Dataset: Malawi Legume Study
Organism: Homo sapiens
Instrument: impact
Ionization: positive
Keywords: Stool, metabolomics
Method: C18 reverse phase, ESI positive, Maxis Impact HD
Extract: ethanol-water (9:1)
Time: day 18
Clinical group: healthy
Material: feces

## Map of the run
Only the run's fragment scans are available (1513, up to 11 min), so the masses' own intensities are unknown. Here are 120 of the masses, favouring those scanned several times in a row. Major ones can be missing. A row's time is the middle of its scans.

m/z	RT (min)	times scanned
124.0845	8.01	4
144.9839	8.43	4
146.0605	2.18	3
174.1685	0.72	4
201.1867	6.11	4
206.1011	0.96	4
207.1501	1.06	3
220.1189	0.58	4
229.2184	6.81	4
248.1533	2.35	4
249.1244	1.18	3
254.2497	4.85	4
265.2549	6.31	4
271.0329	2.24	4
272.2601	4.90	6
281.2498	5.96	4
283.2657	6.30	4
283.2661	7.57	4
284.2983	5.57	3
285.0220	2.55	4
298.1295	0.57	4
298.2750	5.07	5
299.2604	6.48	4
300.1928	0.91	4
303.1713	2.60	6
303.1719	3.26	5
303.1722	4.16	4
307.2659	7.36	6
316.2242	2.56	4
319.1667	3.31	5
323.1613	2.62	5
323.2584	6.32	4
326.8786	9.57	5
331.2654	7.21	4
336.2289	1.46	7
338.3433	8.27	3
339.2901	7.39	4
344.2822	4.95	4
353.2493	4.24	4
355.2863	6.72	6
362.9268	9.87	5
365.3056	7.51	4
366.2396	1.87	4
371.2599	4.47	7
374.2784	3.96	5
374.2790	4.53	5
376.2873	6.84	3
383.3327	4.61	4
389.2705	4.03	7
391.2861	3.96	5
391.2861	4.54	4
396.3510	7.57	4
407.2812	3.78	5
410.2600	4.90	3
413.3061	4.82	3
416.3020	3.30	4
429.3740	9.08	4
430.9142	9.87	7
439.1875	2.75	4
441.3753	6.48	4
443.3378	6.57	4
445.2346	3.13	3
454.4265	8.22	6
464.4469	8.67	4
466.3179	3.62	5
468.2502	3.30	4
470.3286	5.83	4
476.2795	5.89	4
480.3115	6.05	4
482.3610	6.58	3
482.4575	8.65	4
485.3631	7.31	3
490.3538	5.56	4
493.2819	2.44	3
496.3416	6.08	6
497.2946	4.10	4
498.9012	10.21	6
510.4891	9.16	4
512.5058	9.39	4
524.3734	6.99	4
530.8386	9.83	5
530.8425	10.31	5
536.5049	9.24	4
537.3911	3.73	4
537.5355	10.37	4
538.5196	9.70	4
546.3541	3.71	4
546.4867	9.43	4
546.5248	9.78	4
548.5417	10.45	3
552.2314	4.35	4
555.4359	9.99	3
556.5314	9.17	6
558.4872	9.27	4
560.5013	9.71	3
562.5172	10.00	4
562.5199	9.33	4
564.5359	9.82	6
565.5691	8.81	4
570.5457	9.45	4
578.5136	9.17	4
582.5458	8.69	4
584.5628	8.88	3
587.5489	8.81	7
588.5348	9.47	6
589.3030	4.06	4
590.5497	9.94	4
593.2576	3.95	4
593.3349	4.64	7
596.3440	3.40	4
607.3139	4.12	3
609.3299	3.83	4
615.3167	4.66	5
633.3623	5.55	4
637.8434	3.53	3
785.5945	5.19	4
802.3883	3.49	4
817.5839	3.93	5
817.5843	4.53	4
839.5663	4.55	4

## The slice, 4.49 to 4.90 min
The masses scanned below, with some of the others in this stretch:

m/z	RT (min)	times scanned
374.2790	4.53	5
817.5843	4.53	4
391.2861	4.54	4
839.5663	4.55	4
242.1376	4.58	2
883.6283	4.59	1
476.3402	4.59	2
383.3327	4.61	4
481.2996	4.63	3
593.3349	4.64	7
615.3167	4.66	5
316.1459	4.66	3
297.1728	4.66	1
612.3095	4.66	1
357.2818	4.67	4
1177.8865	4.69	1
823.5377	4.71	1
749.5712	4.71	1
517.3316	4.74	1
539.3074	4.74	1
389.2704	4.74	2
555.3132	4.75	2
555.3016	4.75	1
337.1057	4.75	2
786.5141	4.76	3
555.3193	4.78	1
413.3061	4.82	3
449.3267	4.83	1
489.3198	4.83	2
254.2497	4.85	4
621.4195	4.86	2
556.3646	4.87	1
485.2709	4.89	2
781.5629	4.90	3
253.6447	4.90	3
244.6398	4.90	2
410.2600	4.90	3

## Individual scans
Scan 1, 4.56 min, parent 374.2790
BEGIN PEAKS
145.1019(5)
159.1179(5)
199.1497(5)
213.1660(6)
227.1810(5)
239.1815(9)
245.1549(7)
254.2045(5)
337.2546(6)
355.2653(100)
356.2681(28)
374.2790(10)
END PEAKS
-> Tentative formulas, best first: C22H36N3O2+, score 0.70. If right, neutral C22H35N3O2, [M+H]+. Assuming C22H36N3O2+: fragments: 245.1549 C16H21O2+, 239.1815 C18H23+, 227.1810 C17H23+, 213.1660 C16H21+, 199.1497 C15H19+, 159.1179 C12H15+, 145.1019 C11H13+.

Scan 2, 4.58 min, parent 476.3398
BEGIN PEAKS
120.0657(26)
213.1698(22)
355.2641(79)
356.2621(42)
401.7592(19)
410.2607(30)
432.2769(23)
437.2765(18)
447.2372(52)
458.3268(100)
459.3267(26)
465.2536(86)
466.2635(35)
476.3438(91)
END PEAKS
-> Small ions: 120.0657 C4H10NO3+.

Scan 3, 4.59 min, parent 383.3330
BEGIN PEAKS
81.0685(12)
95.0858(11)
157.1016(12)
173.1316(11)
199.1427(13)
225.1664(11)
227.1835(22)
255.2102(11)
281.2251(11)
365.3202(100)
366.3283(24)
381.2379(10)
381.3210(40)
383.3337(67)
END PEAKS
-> Tentative composition C27H43O+. Confidence 0.84.
Assigned peaks:
383.3337 C27H43O+ precursor
365.3202 C27H41+ (loss of H2O)
281.2251 C21H29+
255.2102 C19H27+
225.1664 C17H21+
157.1016 C12H13+
95.0858 C7H11+
Ranked candidates:
alfacalcidol, C=C1C(=CC=C2CCCC3(C)C2CCC3C(C)CCCC(C)C)CC(O)CC1O as [M+H-H2O]+ (0.10)
cholesta-5,7-dien-3beta,24S-diol, CC(C)C(O)CCC(C)C1CCC2C3=CC=C4CC(O)CCC4(C)C3CCC21C as [M+H-H2O]+ (0.05)
CC=C(C)CCC(C)C1CCC2C3=CC=C4CC(O)CCC4(C)C3CCC21C as [M+H]+ (0.04)
cholesta-5,7-dien-3beta,25-diol, CC(CCCC(C)(C)O)C1CCC2C3=CC=C4CC(O)CCC4(C)C3CCC21C as [M+H-H2O]+ (0.04)
something else (0.77)

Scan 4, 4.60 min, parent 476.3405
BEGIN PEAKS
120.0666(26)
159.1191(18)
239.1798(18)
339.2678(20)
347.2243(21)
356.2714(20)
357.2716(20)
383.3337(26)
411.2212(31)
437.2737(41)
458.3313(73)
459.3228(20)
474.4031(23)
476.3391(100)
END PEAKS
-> Precursor loses H2O to 458.3313.

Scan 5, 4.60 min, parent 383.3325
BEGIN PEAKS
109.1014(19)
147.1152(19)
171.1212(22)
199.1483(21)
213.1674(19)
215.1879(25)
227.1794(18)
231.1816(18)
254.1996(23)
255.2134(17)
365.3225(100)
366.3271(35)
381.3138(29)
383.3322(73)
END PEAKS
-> The ion is C27H43O+.

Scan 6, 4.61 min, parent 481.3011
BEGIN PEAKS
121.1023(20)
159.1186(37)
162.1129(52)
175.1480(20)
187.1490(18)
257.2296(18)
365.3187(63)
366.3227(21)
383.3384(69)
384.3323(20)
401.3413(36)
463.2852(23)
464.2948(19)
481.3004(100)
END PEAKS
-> Small ions: 159.1186 C12H15+, 121.1023 C9H13+.

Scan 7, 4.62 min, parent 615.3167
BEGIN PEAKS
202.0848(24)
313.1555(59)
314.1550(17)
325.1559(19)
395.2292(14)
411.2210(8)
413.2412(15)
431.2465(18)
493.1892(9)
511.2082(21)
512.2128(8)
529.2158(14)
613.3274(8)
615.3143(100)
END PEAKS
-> Tentative composition C33H44N4NaO6+. A better scan would help confirm this. Confidence 0.73.
Assigned peaks:
615.3143 C33H44N4NaO6+ precursor
511.2082 C30H32NaO6+
Ranked candidates for C33H44N4O6 [M+Na]+:
Urobilinogen, CCC1=C(C)C(Cc2[nH]c(Cc3[nH]c(CC4NC(=O)C(C)=C4CC)c(C)c3CCC(=O)O)c(CCC(=O)O)c2C)NC1=O (0.29)
something else (0.71)

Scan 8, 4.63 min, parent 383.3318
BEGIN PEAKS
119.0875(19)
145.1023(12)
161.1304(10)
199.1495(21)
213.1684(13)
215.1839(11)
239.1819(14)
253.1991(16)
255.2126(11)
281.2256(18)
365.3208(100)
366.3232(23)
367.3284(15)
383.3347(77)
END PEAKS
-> The ion is C27H43O+. Confidence 0.99. Class: Steroids and steroid derivatives.
Assigned peaks:
383.3347 C27H43O+ precursor
365.3208 C27H41+ (loss of H2O)
281.2256 C21H29+
255.2126 C19H27+
239.1819 C18H23+
199.1495 C15H19+
145.1023 C11H13+
119.0875 C9H11+
Ranked candidates:
7-dehydrodesmosterol, CC(C)=CCCC(C)C1CCC2C3=CC=C4CC(O)CCC4(C)C3CCC21C as [M+H]+ (0.46)
cholesta-5,7-dien-3beta,24S-diol, CC(C)C(O)CCC(C)C1CCC2C3=CC=C4CC(O)CCC4(C)C3CCC21C as [M+H-H2O]+ (0.07)
cholesta-5,7-dien-3beta,25-diol, CC(CCCC(C)(C)O)C1CCC2C3=CC=C4CC(O)CCC4(C)C3CCC21C as [M+H-H2O]+ (0.05)
something else (0.42)

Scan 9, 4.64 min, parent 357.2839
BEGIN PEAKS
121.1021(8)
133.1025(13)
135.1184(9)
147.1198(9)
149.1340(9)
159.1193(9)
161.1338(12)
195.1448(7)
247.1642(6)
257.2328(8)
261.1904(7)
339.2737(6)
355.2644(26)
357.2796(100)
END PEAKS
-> Precursor loses H2O to 339.2737. Small ions: 149.1340 C11H17+, 135.1184 C10H15+, 133.1025 C10H13+, 121.1021 C9H13+.

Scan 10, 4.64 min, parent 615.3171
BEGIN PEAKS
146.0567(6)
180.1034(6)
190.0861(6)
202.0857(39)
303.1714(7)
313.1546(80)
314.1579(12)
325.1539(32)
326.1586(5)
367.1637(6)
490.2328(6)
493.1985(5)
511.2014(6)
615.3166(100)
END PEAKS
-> [M+Na]+ of C33H44N4O6, probably Urobilinogen, CCC1=C(C)C(Cc2[nH]c(Cc3[nH]c(CC4NC(=O)C(C)=C4CC)c(C)c3CCC(=O)O)c(CCC(=O)O)c2C)NC1=O. Confidence 0.70. Class: Tetrapyrroles and derivatives.
Assigned peaks:
615.3166 C33H44N4NaO6+ precursor
180.1034 C10H14NO2+
146.0567 C4H8N3O3+
Ranked candidates for C33H44N4O6 [M+Na]+:
Urobilinogen, CCC1=C(C)C(Cc2[nH]c(Cc3[nH]c(CC4NC(=O)C(C)=C4CC)c(C)c3CCC(=O)O)c(CCC(=O)O)c2C)NC1=O (0.70)
CCC1=C(C)C(Cc2[nH]c(Cc3[nH]c(CC4NC(=O)C(CC)=C4C)c(C)c3CCC(=O)O)c(CCC(=O)O)c2C)NC1=O (0.08)
something else (0.22)

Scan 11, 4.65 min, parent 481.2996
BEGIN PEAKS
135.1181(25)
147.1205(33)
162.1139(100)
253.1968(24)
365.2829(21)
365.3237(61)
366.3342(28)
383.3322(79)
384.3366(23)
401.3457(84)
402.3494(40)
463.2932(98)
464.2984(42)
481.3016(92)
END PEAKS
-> Precursor loses H2O to 463.2932, SO3 to 401.3457. Small ions: 135.1181 C10H15+.

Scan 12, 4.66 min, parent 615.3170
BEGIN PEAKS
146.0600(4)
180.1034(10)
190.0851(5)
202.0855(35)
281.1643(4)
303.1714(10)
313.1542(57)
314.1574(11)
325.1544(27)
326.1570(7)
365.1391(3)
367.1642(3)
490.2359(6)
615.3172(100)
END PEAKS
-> [M+Na]+ of C33H44N4O6; best candidate, uncertain: Urobilinogen, CCC1=C(C)C(Cc2[nH]c(Cc3[nH]c(CC4NC(=O)C(C)=C4CC)c(C)c3CCC(=O)O)c(CCC(=O)O)c2C)NC1=O. Confidence 0.54.
Assigned peaks:
190.0851 C9H13NNaO2+
180.1034 C10H14NO2+
146.0600 C9H8NO+
Ranked candidates for C33H44N4O6 [M+Na]+:
Urobilinogen, CCC1=C(C)C(Cc2[nH]c(Cc3[nH]c(CC4NC(=O)C(C)=C4CC)c(C)c3CCC(=O)O)c(CCC(=O)O)c2C)NC1=O (0.54)
CCC1=C(C)C(Cc2[nH]c(Cc3[nH]c(CC4NC(=O)C(CC)=C4C)c(C)c3CCC(=O)O)c(CCC(=O)O)c2C)NC1=O (0.16)
something else (0.30)

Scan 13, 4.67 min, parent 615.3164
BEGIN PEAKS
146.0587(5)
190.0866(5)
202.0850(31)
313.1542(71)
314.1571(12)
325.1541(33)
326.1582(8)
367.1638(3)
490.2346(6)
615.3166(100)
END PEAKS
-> [M+Na]+ of C33H44N4O6, probably Urobilinogen, CCC1=C(C)C(Cc2[nH]c(Cc3[nH]c(CC4NC(=O)C(C)=C4CC)c(C)c3CCC(=O)O)c(CCC(=O)O)c2C)NC1=O. Confidence 0.72.
Assigned peaks:
615.3166 C33H44N4NaO6+ precursor
146.0587 C7H9NNaO+
Ranked candidates for C33H44N4O6 [M+Na]+:
Urobilinogen, CCC1=C(C)C(Cc2[nH]c(Cc3[nH]c(CC4NC(=O)C(C)=C4CC)c(C)c3CCC(=O)O)c(CCC(=O)O)c2C)NC1=O (0.72)
CCC1=C(C)C(Cc2[nH]c(Cc3[nH]c(CC4NC(=O)C(CC)=C4C)c(C)c3CCC(=O)O)c(CCC(=O)O)c2C)NC1=O (0.08)
something else (0.20)

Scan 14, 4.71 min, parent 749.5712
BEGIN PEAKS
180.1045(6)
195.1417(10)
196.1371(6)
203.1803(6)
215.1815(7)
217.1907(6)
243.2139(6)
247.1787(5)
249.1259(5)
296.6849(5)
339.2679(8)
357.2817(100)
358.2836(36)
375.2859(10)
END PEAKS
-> Tentative composition C48H77O6+. Confidence 0.55.
Assigned peaks:
357.2817 C24H37O2+
339.2679 C24H35O+
243.2139 C18H27+
215.1815 C16H23+
203.1803 C15H23+

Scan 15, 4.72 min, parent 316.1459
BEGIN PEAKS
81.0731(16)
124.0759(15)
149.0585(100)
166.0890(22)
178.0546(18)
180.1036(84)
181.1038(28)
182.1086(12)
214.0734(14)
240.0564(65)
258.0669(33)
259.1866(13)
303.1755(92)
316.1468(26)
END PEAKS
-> Unknown.

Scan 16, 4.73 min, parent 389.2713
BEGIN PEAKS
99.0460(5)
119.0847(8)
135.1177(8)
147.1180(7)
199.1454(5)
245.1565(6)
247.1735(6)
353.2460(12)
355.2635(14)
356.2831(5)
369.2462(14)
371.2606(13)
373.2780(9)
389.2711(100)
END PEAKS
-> Tentative composition C24H37O4+.

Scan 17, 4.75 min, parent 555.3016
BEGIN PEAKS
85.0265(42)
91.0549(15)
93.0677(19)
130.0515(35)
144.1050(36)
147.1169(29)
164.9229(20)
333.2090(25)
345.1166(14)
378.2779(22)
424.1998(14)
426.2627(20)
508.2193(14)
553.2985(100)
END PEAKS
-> Precursor loses C5H7NO3 to 426.2627. Small ions: 91.0549 C7H7+. Commonly read as 91.0549 (benzyl or tropylium), though other structures fit.

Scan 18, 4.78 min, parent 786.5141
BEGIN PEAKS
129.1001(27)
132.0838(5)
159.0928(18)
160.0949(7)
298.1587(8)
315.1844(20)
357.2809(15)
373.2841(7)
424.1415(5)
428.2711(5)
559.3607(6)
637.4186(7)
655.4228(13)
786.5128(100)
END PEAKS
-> Unknown.

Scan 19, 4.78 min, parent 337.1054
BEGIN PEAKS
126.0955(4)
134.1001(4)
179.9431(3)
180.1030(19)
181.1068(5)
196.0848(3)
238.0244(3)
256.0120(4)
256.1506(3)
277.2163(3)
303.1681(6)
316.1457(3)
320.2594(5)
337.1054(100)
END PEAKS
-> Precursor loses C2H8NO4P to 196.0848.

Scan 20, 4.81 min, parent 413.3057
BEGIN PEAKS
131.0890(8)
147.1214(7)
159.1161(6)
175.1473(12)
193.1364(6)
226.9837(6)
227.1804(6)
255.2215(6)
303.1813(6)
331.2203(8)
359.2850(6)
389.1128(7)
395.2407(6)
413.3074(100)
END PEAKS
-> Tentative composition C27H41O3+.

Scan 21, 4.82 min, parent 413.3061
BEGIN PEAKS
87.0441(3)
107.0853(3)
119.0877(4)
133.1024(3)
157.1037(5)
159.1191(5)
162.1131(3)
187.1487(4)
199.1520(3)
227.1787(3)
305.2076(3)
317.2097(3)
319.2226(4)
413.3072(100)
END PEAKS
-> Tentative composition C27H41O3+.

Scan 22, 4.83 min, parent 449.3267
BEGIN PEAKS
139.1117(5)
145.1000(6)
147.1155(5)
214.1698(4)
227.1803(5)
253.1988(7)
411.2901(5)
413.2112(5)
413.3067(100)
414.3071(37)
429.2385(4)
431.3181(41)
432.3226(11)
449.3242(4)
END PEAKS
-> Likely formula C27H44O5 ([M+H]+, ion C27H45O5+). Confidence 0.81.
Assigned peaks:
449.3242 C27H45O5+ precursor
431.3181 C27H43O4+ (loss of H2O)
413.3067 C27H41O3+ (loss of 2 H2O)
227.1803 C17H23+
139.1117 C9H15O+

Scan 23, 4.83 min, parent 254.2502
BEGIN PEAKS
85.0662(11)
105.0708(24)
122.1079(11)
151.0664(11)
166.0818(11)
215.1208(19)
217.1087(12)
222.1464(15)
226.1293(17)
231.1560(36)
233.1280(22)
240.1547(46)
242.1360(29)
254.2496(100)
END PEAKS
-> Tentative composition C16H32NO+. A better scan would help confirm this. Some main peaks are unassigned, so the spectrum may be mixed.

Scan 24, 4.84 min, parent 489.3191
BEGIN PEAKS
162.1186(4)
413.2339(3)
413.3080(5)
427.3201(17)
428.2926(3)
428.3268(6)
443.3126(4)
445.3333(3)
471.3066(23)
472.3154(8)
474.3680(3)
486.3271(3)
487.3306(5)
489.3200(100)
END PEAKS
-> Precursor loses H2O to 471.3066, CO2 to 445.3333, CH2O2 to 443.3126.

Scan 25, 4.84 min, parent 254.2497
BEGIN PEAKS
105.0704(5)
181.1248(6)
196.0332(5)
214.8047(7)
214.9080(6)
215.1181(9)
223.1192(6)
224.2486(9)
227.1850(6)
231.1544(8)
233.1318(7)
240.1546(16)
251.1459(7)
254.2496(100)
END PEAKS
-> Tentative composition C16H32NO+. A better scan would help confirm this.

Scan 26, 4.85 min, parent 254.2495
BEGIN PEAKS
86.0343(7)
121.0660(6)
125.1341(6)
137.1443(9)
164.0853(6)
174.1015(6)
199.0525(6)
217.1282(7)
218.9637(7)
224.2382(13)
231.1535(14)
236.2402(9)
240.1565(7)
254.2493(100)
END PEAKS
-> Tentative composition C16H32NO+. A better scan would help confirm this.

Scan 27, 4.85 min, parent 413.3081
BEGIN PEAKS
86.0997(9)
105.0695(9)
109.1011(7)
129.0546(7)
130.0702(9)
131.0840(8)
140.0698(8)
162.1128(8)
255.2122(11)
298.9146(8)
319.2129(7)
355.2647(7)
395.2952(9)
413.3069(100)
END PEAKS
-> Tentative composition C27H41O3+.

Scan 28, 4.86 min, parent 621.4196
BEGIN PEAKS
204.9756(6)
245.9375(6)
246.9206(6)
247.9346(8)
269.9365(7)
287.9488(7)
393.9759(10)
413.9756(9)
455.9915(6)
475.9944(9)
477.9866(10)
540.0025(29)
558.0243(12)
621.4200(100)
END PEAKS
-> The ion is C30H62NaO11+. This ion alone may not settle the call.

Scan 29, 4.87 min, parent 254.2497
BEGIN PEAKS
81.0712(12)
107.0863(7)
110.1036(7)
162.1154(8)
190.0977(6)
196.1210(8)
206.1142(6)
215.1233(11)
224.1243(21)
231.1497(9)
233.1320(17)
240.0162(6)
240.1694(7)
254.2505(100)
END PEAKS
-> Tentative composition C16H32NO+. A better scan would help confirm this.

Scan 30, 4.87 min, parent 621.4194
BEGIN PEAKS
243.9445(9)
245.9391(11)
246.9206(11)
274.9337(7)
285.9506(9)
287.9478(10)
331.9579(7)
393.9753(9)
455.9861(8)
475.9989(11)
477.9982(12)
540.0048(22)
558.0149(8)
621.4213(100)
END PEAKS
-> The ion is C30H62NaO11+. This ion alone may not settle the call.

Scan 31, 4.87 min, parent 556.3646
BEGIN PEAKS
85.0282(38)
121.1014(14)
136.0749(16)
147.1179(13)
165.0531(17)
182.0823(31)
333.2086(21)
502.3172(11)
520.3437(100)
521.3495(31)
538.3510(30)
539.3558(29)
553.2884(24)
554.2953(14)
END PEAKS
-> Tentatively Tyr-CDCA, CC(CCC(=O)NC(Cc1ccc(O)cc1)C(=O)O)C1CCC2C3C(O)CC4CC(O)CCC4(C)C3CCC12C or a related isomer (C33H49NO6, [M+H]+). Confidence 0.58.
Assigned peaks:
538.3510 C33H48NO5+ (loss of H2O)
520.3437 C33H46NO4+ (loss of 2 H2O)
502.3172 C29H44NO6+ (loss of C4H6)
333.2086 C20H29O4+
182.0823 C9H12NO3+
147.1179 C11H15+
136.0749 C8H10NO+
121.1014 C9H13+
85.0282 C4H5O2+

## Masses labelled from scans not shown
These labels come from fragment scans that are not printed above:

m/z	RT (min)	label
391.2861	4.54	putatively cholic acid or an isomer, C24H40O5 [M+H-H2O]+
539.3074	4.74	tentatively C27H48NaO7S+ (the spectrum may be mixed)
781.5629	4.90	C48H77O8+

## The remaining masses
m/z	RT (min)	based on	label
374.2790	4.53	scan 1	no label
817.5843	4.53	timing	probably [2M+H]+ of the molecule that gives 391.2861 (putatively cholic acid or an isomer)
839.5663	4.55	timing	probably [2M+Na]+ of the molecule that gives 391.2861 (putatively cholic acid or an isomer)
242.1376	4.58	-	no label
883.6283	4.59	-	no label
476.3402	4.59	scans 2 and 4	no label
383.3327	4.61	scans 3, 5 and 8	tentatively C27H43O+
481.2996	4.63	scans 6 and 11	no label
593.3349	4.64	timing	probably [M+H]+ of the molecule that gives 615.3167 (likely Urobilinogen)
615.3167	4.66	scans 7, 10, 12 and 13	likely Urobilinogen, C33H44N4O6 [M+Na]+
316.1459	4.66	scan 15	no label
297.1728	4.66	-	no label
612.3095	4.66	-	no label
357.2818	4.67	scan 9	no label
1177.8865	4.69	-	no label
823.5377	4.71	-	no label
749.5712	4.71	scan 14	tentatively C48H77O6+
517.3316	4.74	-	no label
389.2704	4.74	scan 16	tentatively C24H37O4+
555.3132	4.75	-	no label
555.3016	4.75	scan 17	no label
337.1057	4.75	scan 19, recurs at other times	no label (perhaps background, or a peak's tail)
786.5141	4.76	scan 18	no label
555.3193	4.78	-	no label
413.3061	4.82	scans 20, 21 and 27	tentatively C27H41O3+
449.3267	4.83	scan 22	probably C27H44O5 [M+H]+
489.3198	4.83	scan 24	no label
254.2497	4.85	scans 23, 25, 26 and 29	tentatively C16H32NO+ (the spectrum may be mixed)
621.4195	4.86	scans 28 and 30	probably C30H62NaO11+
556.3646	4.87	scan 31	tentatively Tyr-CDCA or an isomer, C33H49NO6 [M+H]+
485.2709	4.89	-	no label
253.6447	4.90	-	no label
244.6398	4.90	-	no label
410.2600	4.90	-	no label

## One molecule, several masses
- At 4.54 min, 3 masses probably come from one molecule, putatively cholic acid or an isomer (C24H40O5): 391.2861 [M+H-H2O]+, 817.5843 [2M+H]+ and 839.5663 [2M+Na]+.
- At 4.66 min, 2 masses probably come from one molecule, likely Urobilinogen (C33H44N4O6): 615.3167 [M+Na]+ and 593.3349 [M+H]+.